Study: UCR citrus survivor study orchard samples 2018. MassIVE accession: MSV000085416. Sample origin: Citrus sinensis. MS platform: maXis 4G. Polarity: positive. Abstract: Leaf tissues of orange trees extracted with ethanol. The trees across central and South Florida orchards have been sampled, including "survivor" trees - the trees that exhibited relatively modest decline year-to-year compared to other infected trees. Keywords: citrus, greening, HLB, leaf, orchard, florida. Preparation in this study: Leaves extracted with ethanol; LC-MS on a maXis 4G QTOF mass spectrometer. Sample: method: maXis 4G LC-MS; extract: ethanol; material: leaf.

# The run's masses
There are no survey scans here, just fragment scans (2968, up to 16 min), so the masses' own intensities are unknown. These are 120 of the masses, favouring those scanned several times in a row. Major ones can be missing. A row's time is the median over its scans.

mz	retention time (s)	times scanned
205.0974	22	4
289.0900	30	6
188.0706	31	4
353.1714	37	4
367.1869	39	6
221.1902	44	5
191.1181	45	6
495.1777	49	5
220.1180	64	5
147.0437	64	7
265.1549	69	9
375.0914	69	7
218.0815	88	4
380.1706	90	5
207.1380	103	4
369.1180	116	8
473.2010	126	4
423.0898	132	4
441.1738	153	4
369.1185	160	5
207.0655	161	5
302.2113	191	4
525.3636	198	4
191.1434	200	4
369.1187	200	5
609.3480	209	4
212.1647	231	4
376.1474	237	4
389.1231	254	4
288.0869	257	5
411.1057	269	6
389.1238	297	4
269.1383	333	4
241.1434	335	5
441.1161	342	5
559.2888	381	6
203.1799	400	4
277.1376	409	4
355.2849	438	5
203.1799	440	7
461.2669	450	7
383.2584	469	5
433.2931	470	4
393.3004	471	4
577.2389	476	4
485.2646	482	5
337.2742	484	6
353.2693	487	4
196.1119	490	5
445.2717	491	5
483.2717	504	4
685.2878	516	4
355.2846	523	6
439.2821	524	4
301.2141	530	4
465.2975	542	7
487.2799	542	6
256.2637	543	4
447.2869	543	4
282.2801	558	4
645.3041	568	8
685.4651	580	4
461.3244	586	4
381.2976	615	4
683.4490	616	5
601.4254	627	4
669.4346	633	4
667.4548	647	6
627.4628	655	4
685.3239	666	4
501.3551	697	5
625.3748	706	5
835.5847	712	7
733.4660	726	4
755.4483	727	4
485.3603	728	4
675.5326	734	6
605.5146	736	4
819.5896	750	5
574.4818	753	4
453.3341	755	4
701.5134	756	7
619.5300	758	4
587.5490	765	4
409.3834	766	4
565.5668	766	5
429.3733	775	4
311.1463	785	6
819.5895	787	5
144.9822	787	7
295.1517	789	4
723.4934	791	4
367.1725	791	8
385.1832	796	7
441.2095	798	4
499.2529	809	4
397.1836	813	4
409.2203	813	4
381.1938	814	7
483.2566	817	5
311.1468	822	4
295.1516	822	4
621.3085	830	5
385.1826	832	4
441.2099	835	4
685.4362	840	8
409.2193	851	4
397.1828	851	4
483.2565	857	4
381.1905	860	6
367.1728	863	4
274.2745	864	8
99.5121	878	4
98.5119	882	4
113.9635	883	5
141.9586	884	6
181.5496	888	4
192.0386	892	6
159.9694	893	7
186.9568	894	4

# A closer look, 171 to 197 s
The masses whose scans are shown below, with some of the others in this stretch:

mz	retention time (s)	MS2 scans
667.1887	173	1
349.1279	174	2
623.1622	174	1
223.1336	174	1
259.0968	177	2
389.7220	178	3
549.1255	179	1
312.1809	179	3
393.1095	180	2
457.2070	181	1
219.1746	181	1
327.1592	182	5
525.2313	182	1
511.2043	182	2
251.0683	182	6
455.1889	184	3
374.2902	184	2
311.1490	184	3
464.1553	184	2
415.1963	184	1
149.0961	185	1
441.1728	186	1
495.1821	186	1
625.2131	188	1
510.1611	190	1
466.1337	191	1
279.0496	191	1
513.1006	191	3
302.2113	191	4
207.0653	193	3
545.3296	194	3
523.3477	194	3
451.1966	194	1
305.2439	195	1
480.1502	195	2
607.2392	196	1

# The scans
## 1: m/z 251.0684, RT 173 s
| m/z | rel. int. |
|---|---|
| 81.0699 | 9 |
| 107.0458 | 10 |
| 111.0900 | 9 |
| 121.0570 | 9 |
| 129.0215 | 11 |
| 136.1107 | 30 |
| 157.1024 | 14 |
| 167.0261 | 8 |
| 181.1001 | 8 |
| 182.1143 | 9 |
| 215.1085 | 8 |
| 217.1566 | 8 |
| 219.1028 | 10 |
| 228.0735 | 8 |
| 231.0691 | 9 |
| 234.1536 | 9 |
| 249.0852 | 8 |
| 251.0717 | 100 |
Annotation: Low-mass fragments fit 81.0699 C6H9+.

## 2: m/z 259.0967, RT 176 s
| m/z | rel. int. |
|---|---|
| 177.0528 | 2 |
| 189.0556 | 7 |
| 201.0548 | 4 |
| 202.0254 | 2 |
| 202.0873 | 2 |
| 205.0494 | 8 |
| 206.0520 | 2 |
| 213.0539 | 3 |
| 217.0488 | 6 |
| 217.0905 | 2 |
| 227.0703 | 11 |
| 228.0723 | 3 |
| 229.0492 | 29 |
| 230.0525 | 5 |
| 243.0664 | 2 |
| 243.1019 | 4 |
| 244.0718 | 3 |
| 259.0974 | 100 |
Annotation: Composition C15H15O4+; not identified further. Class: Coumarins and derivatives.
Assigned peaks:
189.0556 = C11H9O3+ loss of C4H6O
201.0548 = C12H9O3+ loss of C3H6O
205.0494 = C11H9O4+ loss of C4H6
213.0539 = C13H9O3+ loss of C2H6O
217.0488 = C12H9O4+ loss of C3H6
227.0703 = C14H11O3+ loss of CH4O
229.0492 = C13H9O4+ loss of C2H6
243.0664 = C14H11O4+ loss of CH4
244.0718 = C14H12O4+•
259.0974 = C15H15O4+ (precursor)

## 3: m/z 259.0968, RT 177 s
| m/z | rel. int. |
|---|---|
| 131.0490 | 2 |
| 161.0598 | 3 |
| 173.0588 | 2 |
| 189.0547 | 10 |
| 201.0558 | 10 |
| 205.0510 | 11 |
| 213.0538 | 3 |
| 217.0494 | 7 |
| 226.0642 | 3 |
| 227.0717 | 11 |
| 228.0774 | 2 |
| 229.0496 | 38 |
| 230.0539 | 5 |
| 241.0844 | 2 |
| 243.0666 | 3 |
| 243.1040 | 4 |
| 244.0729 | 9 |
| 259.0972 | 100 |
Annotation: Composition C15H15O4+; not identified further. Class: Coumarins and derivatives.
Assigned peaks:
131.0490 = C9H7O+
161.0598 = C10H9O2+ loss of C5H6O2
173.0588 = C11H9O2+ loss of C4H6O2
189.0547 = C11H9O3+ loss of C4H6O
201.0558 = C12H9O3+ loss of C3H6O
213.0538 = C13H9O3+ loss of C2H6O
217.0494 = C12H9O4+ loss of C3H6
229.0496 = C13H9O4+ loss of C2H6
243.0666 = C14H11O4+ loss of CH4
244.0729 = C14H12O4+•
259.0972 = C15H15O4+ (precursor)

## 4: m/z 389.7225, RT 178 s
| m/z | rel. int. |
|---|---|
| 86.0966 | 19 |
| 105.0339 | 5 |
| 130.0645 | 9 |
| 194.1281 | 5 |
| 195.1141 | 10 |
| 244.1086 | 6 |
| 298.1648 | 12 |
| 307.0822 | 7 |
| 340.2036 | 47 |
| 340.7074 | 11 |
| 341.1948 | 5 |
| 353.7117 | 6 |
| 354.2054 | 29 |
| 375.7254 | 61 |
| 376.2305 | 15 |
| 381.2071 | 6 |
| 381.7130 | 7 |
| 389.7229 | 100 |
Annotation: Low-mass fragments fit 130.0645 C9H8N+, 86.0966 C5H12N+.

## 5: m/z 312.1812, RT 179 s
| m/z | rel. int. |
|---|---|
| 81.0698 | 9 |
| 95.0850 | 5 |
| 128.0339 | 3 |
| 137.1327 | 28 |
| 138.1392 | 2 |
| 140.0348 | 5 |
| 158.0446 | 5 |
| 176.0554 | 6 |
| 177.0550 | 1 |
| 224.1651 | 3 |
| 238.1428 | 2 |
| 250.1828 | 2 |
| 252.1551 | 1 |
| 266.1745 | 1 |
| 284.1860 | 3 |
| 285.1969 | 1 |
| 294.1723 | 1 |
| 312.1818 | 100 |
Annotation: Ion C16H26NO5+, likely [M+H]+ of C16H25NO5; structure open.
Assigned peaks:
81.0698 = C6H9+
95.0850 = C7H11+
128.0339 = C5H6NO3+
137.1327 = C10H17+
140.0348 = C6H6NO3+
158.0446 = C6H8NO4+
176.0554 = C6H10NO5+
224.1651 = C13H22NO2+ loss of C3H4O3
238.1428 = C13H20NO3+ loss of C3H6O2
266.1745 = C15H24NO3+ loss of CH2O2
284.1860 = C15H26NO4+ loss of CO
312.1818 = C16H26NO5+ (precursor)

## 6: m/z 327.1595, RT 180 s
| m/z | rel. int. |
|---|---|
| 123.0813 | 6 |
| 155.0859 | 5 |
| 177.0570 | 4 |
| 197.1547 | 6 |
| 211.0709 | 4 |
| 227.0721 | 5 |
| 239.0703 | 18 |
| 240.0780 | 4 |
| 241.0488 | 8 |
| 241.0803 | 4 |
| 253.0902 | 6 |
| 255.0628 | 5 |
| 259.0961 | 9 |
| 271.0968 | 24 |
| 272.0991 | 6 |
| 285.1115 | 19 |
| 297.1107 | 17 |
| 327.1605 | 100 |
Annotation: Composition C20H23O4+; not identified further.
Assigned peaks:
123.0813 = C8H11O+
155.0859 = C12H11+
239.0703 = C15H11O3+ loss of C5H12O
240.0780 = C15H12O3+•
241.0488 = C14H9O4+ loss of C6H14
259.0961 = C15H15O4+ loss of C5H8
271.0968 = C16H15O4+ loss of C4H8
285.1115 = C17H17O4+ loss of C3H6
297.1107 = C18H17O4+ loss of C2H6
327.1605 = C20H23O4+ (precursor)

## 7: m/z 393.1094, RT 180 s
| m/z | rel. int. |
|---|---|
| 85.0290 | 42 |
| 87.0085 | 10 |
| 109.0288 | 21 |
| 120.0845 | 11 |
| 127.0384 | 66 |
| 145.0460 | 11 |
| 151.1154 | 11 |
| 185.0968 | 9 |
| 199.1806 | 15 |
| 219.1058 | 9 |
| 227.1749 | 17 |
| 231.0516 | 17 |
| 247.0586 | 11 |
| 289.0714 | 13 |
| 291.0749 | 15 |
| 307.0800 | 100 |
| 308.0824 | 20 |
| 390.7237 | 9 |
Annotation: Low-mass fragments fit 109.0288 C6H5O2+, 87.0085 C3H3O3+, 85.0290 C4H5O2+.

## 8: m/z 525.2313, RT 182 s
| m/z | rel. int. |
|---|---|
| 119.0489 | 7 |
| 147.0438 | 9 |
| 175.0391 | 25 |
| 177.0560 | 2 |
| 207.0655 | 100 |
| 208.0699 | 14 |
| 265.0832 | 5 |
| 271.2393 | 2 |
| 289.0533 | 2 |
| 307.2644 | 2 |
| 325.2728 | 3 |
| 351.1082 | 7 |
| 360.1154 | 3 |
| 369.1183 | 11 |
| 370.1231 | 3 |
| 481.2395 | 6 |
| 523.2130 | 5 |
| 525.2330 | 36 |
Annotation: Ion C24H38NaO11+, likely [M+Na]+ of C24H38O11; structure open.
Assigned peaks:
119.0489 = C8H7O+
147.0438 = C9H7O2+
175.0391 = C10H7O3+
207.0655 = C11H11O4+
369.1183 = C17H21O9+
481.2395 = C23H38NaO9+ loss of CO2
525.2330 = C24H38NaO11+ (precursor)

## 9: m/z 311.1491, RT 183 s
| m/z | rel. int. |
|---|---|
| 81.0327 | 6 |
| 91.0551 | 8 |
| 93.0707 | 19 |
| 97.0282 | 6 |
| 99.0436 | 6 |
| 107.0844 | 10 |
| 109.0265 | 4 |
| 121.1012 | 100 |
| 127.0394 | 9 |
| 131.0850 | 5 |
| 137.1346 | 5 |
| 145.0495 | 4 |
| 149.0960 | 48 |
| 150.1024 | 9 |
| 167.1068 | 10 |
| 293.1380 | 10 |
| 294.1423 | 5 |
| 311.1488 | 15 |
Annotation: Composition C16H23O6+; not identified further.
Assigned peaks:
81.0327 = C5H5O+
91.0551 = C7H7+
93.0707 = C7H9+
97.0282 = C5H5O2+
99.0436 = C5H7O2+
121.1012 = C9H13+
127.0394 = C6H7O3+
131.0850 = C10H11+
145.0495 = C6H9O4+
149.0960 = C10H13O+
167.1068 = C10H15O2+
293.1380 = C16H21O5+ loss of H2O
311.1488 = C16H23O6+ (precursor)

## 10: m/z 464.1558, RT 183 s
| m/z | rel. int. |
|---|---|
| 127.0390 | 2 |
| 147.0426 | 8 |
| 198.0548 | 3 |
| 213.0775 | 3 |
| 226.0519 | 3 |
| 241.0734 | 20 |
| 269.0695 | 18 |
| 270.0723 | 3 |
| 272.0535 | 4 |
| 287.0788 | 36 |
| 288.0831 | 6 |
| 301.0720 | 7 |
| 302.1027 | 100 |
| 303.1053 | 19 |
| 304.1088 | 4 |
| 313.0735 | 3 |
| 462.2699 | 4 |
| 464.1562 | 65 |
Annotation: Ion C22H26NO10+, likely [M+H]+ of C22H25NO10; structure open. Class: Quinolines and derivatives.
Assigned peaks:
241.0734 = C14H11NO3+•
269.0695 = C15H11NO4+•
287.0788 = C15H13NO5+•
301.0720 = C16H13O6+
302.1027 = C16H16NO5+
464.1562 = C22H26NO10+ (precursor)

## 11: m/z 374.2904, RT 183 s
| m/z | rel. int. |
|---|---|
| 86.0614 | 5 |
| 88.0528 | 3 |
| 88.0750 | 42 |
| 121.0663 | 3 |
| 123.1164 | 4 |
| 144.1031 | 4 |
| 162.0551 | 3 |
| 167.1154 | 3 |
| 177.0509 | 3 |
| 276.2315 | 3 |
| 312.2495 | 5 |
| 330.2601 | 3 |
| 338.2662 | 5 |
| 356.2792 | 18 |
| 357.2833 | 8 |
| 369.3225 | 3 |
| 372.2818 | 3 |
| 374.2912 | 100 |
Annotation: Composition C20H40NO5+; not identified further.
Assigned peaks:
88.0750 = C4H10NO+
123.1164 = C9H15+
276.2315 = C18H30NO+
356.2792 = C20H38NO4+ loss of H2O
374.2912 = C20H40NO5+ (precursor)

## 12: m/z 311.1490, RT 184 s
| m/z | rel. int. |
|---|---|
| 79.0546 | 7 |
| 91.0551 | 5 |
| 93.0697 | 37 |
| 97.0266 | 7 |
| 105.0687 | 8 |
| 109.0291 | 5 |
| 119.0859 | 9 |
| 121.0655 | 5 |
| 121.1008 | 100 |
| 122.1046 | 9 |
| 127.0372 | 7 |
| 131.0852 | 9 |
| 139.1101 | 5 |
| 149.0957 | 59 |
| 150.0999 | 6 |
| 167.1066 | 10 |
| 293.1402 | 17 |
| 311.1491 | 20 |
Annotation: Composition C16H23O6+; not identified further.
Assigned peaks:
79.0546 = C6H7+
91.0551 = C7H7+
93.0697 = C7H9+
109.0291 = C6H5O2+
119.0859 = C9H11+
121.0655 = C8H9O+
121.1008 = C9H13+
131.0852 = C10H11+
149.0957 = C10H13O+
167.1066 = C10H15O2+
311.1491 = C16H23O6+ (precursor)

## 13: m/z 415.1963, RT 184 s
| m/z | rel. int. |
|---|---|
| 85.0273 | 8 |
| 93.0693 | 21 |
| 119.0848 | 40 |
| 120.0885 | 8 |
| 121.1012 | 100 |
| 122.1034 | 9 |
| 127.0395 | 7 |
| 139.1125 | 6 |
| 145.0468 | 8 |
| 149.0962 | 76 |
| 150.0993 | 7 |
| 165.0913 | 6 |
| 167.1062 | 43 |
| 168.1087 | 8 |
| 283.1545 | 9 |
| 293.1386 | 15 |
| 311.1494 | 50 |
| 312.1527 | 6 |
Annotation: Composition C20H31O9+; not identified further.
Assigned peaks:
93.0693 = C7H9+
119.0848 = C9H11+
121.1012 = C9H13+
127.0395 = C6H7O3+
139.1125 = C9H15O+
149.0962 = C10H13O+
165.0913 = C10H13O2+
167.1062 = C10H15O2+
283.1545 = C15H23O5+
293.1386 = C16H21O5+
311.1494 = C16H23O6+

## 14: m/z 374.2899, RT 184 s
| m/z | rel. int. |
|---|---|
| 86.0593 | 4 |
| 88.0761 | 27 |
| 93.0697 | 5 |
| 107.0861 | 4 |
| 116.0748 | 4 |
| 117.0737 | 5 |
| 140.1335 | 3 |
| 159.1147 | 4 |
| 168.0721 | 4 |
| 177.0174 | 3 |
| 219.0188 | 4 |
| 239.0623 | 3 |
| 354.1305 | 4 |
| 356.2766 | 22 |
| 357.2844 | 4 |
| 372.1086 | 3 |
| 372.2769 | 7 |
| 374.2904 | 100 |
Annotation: Ion formula probably C20H40NO5+.

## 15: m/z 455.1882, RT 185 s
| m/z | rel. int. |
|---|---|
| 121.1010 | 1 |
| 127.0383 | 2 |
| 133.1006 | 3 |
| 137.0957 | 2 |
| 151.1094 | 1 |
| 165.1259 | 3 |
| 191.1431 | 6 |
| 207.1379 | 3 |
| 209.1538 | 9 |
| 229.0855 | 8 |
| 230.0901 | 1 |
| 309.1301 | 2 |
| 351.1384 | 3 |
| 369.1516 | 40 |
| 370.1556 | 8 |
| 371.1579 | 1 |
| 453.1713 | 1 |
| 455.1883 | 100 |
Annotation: Ion C20H32NaO10+, likely [M+Na]+ of C20H32O10; structure open.
Assigned peaks:
127.0383 = C6H7O3+
133.1006 = C10H13+
137.0957 = C9H13O+
165.1259 = C9H18NaO+
191.1431 = C13H19O+
207.1379 = C13H19O2+
209.1538 = C13H21O2+
229.0855 = C14H13O3+
309.1301 = C14H22NaO6+
369.1516 = C16H26NaO8+ loss of C4H6O2
455.1883 = C20H32NaO10+ (precursor)

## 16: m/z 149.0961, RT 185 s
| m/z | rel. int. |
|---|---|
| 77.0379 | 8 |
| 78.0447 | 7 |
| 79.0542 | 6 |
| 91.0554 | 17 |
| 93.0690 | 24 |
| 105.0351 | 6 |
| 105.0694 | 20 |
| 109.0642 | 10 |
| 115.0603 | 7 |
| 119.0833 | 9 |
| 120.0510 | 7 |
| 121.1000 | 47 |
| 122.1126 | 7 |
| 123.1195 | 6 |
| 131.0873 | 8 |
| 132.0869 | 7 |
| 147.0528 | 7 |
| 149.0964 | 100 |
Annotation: Composition C10H13O+; not identified further.

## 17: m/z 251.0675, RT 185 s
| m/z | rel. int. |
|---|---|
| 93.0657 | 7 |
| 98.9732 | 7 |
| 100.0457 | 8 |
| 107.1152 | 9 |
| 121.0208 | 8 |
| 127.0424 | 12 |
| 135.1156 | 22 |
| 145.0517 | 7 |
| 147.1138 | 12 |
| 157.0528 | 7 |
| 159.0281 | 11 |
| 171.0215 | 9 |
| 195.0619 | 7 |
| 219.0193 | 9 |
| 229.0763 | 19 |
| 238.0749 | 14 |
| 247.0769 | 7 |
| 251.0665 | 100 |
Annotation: Ion formula probably C14H12NaO3+. May be an in-source fragment.

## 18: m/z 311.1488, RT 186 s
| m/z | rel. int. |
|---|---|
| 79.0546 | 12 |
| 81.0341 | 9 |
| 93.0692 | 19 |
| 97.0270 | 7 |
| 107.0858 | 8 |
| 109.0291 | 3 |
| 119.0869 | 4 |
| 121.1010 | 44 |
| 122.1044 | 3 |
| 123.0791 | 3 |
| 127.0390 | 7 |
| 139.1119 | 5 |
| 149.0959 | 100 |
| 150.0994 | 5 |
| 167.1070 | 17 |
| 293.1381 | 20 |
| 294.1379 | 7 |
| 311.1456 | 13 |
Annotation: Composition C16H23O6+; not identified further.
Assigned peaks:
79.0546 = C6H7+
81.0341 = C5H5O+
93.0692 = C7H9+
107.0858 = C8H11+
121.1010 = C9H13+
127.0390 = C6H7O3+
139.1119 = C9H15O+
149.0959 = C10H13O+
167.1070 = C10H15O2+
293.1381 = C16H21O5+ loss of H2O
311.1456 = C16H23O6+ (precursor)

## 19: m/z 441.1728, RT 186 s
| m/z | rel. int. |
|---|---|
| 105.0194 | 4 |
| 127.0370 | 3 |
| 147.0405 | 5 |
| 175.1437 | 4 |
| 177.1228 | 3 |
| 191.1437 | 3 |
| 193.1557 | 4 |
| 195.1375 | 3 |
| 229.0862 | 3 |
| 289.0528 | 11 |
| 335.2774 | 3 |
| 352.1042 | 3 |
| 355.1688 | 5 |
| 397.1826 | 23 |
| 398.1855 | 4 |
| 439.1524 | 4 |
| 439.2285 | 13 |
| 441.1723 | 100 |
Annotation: Ion formula probably C19H30NaO10+.
Assigned peaks:
127.0370 = C4H8NaO3+
191.1437 = C13H19O+
193.1557 = C11H22NaO+
195.1375 = C12H19O2+
229.0862 = C14H13O3+
289.0528 = C9H14NaO9+
397.1826 = C18H30NaO8+ loss of CO2
441.1723 = C19H30NaO10+ (precursor)

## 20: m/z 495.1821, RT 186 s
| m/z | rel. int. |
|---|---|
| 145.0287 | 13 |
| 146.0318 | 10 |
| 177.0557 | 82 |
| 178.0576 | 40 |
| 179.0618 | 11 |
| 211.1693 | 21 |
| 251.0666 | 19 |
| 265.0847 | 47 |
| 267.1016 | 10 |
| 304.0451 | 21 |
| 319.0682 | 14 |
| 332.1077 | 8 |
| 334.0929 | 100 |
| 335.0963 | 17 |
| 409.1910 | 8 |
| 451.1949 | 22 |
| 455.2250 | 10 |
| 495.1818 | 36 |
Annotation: Ion formula probably C22H32NaO11+. A better scan would help confirm this.
Assigned peaks:
145.0287 = C9H5O2+
177.0557 = C10H9O3+
211.1693 = C13H23O2+
267.1016 = C17H15O3+
451.1949 = C21H32NaO9+ loss of CO2
495.1818 = C22H32NaO11+ (precursor)

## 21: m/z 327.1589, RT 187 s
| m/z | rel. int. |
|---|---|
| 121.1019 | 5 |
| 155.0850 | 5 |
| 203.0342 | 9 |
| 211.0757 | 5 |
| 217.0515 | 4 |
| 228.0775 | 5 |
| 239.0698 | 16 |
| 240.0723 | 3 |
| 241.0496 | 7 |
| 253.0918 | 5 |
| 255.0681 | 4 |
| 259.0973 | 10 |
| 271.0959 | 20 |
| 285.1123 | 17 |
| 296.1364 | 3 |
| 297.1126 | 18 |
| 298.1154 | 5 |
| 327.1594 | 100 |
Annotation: Composition C20H23O4+; not identified further.
Assigned peaks:
121.1019 = C9H13+
155.0850 = C12H11+
203.0342 = C11H7O4+
211.0757 = C14H11O2+
228.0775 = C14H12O3+•
239.0698 = C15H11O3+ loss of C5H12O
241.0496 = C14H9O4+ loss of C6H14
259.0973 = C15H15O4+ loss of C5H8
271.0959 = C16H15O4+ loss of C4H8
285.1123 = C17H17O4+ loss of C3H6
297.1126 = C18H17O4+ loss of C2H6
327.1594 = C20H23O4+ (precursor)

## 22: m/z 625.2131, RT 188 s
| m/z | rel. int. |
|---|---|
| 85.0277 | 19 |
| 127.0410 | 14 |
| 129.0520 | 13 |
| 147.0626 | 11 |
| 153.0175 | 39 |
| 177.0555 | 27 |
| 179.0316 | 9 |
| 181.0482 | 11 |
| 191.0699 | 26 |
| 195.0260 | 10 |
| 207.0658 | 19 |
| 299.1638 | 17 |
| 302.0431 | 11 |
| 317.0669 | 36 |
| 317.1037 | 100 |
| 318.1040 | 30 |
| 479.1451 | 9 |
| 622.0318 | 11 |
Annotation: Ion C29H37O15+, likely [M+H]+ of C29H36O15; structure open. Class: Flavonoids.
Possible structures for C29H36O15 [M+H]+ (probability):
Hesperidin methylchalcone, COc1ccc(C=CC(=O)c2c(O)cc(OC3OC(COC4OC(C)C(O)C(O)C4O)C(O)C(O)C3O)cc2OC)cc1O (0.26)
COc1cc(C=CC(=O)c2c(O)cc(OC3OC(COC4OC(C)C(O)C(O)C4O)C(O)C(O)C3O)cc2OC)ccc1O (0.07)
Methyl hesperidin, COc1ccc(C2CC(=O)c3c(O)cc(OC4OC(COC5OC(C)C(O)C(O)C5O)C(O)C(O)C4O)cc3O2)cc1OC (0.06)
something else (0.61)
Assigned peaks:
85.0277 = C4H5O2+
153.0175 = C7H5O4+
177.0555 = C10H9O3+
191.0699 = C11H11O3+
207.0658 = C11H11O4+
299.1638 = C19H23O3+
302.0431 = C15H10O7+•
317.0669 = C16H13O7+
317.1037 = C17H17O6+
318.1040 = C24H14O+•

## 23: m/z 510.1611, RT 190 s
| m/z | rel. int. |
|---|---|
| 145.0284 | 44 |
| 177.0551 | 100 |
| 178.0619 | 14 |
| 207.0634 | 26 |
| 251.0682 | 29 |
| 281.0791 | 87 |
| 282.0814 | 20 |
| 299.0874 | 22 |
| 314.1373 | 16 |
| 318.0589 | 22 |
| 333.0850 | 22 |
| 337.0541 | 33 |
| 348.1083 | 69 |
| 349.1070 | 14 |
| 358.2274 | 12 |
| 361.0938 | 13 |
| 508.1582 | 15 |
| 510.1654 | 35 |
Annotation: Ion C23H28NO12+, likely [M+H]+ of C23H27NO12; structure open. Class: Quinolines and derivatives.
Assigned peaks:
145.0284 = C9H5O2+
177.0551 = C10H9O3+
178.0619 = C10H10O3+•
314.1373 = C18H20NO4+
318.0589 = C12H14O10+•
333.0850 = C16H15NO7+•
337.0541 = C15H13O9+
348.1083 = C17H18NO7+
349.1070 = C21H17O5+
361.0938 = C18H17O8+
510.1654 = C23H28NO12+ (precursor)

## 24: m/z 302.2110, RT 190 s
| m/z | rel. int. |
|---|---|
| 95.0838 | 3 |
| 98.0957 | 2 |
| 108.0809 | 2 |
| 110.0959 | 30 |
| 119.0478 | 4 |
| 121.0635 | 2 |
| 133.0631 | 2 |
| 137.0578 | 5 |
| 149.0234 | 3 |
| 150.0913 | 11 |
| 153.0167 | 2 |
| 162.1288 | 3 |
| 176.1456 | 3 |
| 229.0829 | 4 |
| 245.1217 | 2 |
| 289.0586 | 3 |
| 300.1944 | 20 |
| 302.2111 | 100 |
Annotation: Ion formula probably C19H28NO2+.
Assigned peaks:
98.0957 = C6H12N+
108.0809 = C7H10N+
110.0959 = C7H12N+
150.0913 = C9H12NO+
302.2111 = C19H28NO2+ (precursor)

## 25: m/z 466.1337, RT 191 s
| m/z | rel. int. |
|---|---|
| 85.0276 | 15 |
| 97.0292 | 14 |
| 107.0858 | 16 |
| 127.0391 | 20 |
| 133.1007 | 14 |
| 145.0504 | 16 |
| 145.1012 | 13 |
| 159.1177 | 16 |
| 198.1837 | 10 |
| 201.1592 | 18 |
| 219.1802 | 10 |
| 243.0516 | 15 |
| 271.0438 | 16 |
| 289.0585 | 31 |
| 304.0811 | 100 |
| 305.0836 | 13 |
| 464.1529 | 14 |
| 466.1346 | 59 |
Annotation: Ion formula probably C21H24NO11+.
Possible structures for C21H23NO11 [M+H]+ (probability):
O=C(CCc1ccc([N+](=O)[O-])cc1)c1c(O)cc(O)cc1OC1OC(CO)C(O)C(O)C1O (0.14)
something else (0.86)
Assigned peaks:
85.0276 = C4H5O2+
97.0292 = C5H5O2+
107.0858 = C8H11+
127.0391 = C6H7O3+
133.1007 = C10H13+
145.0504 = C6H9O4+
145.1012 = C11H13+
159.1177 = C12H15+
243.0516 = C13H9NO4+•
271.0438 = C11H11O8+
289.0585 = C14H11NO6+•
304.0811 = C15H14NO6+
466.1346 = C21H24NO11+ (precursor)

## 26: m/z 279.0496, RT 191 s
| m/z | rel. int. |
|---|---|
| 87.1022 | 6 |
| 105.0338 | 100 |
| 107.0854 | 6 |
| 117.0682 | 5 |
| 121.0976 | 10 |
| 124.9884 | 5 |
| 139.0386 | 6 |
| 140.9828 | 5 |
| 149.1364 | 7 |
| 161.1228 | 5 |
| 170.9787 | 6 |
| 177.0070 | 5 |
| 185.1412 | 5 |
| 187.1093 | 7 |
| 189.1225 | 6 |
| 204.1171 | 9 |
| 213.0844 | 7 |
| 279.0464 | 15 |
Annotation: Ion C13H11O7+, likely [M+H]+ of C13H10O7; structure open. A better scan would help confirm this.
Assigned peaks:
105.0338 = C7H5O+
139.0386 = C7H7O3+

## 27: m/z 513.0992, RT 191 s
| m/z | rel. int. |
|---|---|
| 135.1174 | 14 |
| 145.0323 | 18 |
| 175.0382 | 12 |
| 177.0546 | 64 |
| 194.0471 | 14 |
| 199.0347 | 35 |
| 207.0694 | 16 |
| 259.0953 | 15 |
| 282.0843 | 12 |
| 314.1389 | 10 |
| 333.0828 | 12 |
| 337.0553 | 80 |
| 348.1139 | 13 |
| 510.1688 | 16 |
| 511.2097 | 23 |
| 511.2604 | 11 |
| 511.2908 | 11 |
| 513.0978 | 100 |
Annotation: Ion formula probably C23H22NaO12+.
Assigned peaks:
135.1174 = C10H15+
175.0382 = C10H7O3+
177.0546 = C10H9O3+
333.0828 = C13H17O10+
337.0553 = C15H13O9+
513.0978 = C23H22NaO12+ (precursor)

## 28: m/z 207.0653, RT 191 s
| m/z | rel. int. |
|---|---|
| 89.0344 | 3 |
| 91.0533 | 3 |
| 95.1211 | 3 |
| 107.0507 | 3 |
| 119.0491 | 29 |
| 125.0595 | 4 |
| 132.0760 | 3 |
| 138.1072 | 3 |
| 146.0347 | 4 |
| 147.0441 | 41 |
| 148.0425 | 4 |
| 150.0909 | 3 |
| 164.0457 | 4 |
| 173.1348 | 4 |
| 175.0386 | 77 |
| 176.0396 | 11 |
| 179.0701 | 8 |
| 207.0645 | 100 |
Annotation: [M+H-H2O]+ of C11H12O5; best candidate, uncertain: Sinapic acid, COc1cc(C=CC(=O)O)cc(OC)c1O. A better scan would help confirm this.
Possible structures for C11H12O5 [M+H-H2O]+ (probability):
Sinapic acid, COc1cc(C=CC(=O)O)cc(OC)c1O (0.55)
something else (0.45)
Assigned peaks:
91.0533 = C7H7+
119.0491 = C8H7O+ loss of C3H4O3
125.0595 = C7H9O2+ loss of C4H2O2
147.0441 = C9H7O2+ loss of C2H4O2
175.0386 = C10H7O3+ loss of CH4O
179.0701 = C10H11O3+ loss of CO
207.0645 = C11H11O4+ (precursor)

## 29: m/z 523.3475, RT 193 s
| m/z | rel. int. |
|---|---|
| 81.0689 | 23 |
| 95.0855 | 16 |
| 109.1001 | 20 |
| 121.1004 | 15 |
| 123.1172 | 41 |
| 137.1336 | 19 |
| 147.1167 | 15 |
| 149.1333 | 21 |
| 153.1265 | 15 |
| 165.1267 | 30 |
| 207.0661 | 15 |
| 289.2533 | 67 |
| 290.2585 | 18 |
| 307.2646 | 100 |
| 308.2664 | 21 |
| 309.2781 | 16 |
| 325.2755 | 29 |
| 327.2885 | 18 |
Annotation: Low-mass fragments fit 149.1333 C11H17+, 147.1167 C11H15+, 123.1172 C9H15+, 121.1004 C9H13+, 95.0855 C7H11+.

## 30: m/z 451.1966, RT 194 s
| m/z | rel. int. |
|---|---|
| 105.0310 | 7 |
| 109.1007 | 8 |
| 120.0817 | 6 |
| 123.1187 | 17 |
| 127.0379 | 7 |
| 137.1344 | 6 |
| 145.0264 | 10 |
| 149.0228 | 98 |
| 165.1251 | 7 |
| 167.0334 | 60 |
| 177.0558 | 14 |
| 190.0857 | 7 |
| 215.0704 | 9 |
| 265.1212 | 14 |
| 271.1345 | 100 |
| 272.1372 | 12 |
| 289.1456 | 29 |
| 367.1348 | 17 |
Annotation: Neutral losses: C6H12O6 to 271.1345. Low-mass fragments fit 120.0817 C8H10N+, 109.1007 C8H13+.

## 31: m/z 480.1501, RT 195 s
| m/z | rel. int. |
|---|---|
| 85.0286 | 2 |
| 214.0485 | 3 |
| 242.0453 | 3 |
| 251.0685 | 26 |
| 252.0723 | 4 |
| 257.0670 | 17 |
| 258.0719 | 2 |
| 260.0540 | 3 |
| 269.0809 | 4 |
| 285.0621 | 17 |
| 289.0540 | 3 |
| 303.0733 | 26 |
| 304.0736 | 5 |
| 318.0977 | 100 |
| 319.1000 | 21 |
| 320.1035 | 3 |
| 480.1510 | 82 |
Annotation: Ion C22H26NO11+, likely [M+H]+ of C22H25NO11; structure open. Class: Quinolines and derivatives.
Assigned peaks:
257.0670 = C11H13O7+
269.0809 = C16H13O4+
285.0621 = C12H13O8+
303.0733 = C15H13NO6+•
318.0977 = C16H16NO6+
480.1510 = C22H26NO11+ (precursor)

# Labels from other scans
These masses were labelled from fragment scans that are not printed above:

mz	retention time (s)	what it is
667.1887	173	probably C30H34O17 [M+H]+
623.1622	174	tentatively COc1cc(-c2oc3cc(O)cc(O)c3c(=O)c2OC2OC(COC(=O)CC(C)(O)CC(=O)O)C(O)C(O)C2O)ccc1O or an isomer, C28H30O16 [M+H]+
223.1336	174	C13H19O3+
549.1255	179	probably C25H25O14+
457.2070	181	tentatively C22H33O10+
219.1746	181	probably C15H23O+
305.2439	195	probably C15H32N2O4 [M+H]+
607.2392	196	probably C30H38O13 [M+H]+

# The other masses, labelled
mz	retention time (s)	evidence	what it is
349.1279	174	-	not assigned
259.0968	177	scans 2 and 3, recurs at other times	C15H15O4+ (perhaps background, or a peak's tail)
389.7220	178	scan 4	not assigned
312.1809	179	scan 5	probably C16H25NO5 [M+H]+
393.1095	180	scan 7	not assigned
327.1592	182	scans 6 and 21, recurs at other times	C20H23O4+ (perhaps background, or a peak's tail)
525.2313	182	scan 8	probably C24H38O11 [M+Na]+
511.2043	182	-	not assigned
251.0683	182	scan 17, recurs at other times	tentatively C14H12NaO3+ (perhaps background, or a peak's tail)
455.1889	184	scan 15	probably C20H32O10 [M+Na]+
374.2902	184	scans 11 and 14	C20H40NO5+
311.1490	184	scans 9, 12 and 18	C16H23O6+
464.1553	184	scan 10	probably C22H25NO10 [M+H]+
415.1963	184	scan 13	C20H31O9+
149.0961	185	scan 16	probably C10H13O+
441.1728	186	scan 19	tentatively C19H30NaO10+
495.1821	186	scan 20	tentatively C22H32NaO11+
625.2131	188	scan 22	probably C29H36O15 [M+H]+
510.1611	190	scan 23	probably C23H27NO12 [M+H]+
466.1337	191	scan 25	tentatively C21H24NO11+
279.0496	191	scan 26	probably C13H10O7 [M+H]+
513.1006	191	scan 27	tentatively C23H22NaO12+
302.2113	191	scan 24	tentatively C19H28NO2+
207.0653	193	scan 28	tentatively Sinapic acid, C11H12O5 [M+H-H2O]+
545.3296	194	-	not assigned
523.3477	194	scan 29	not assigned
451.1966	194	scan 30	not assigned
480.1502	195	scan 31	probably C22H25NO11 [M+H]+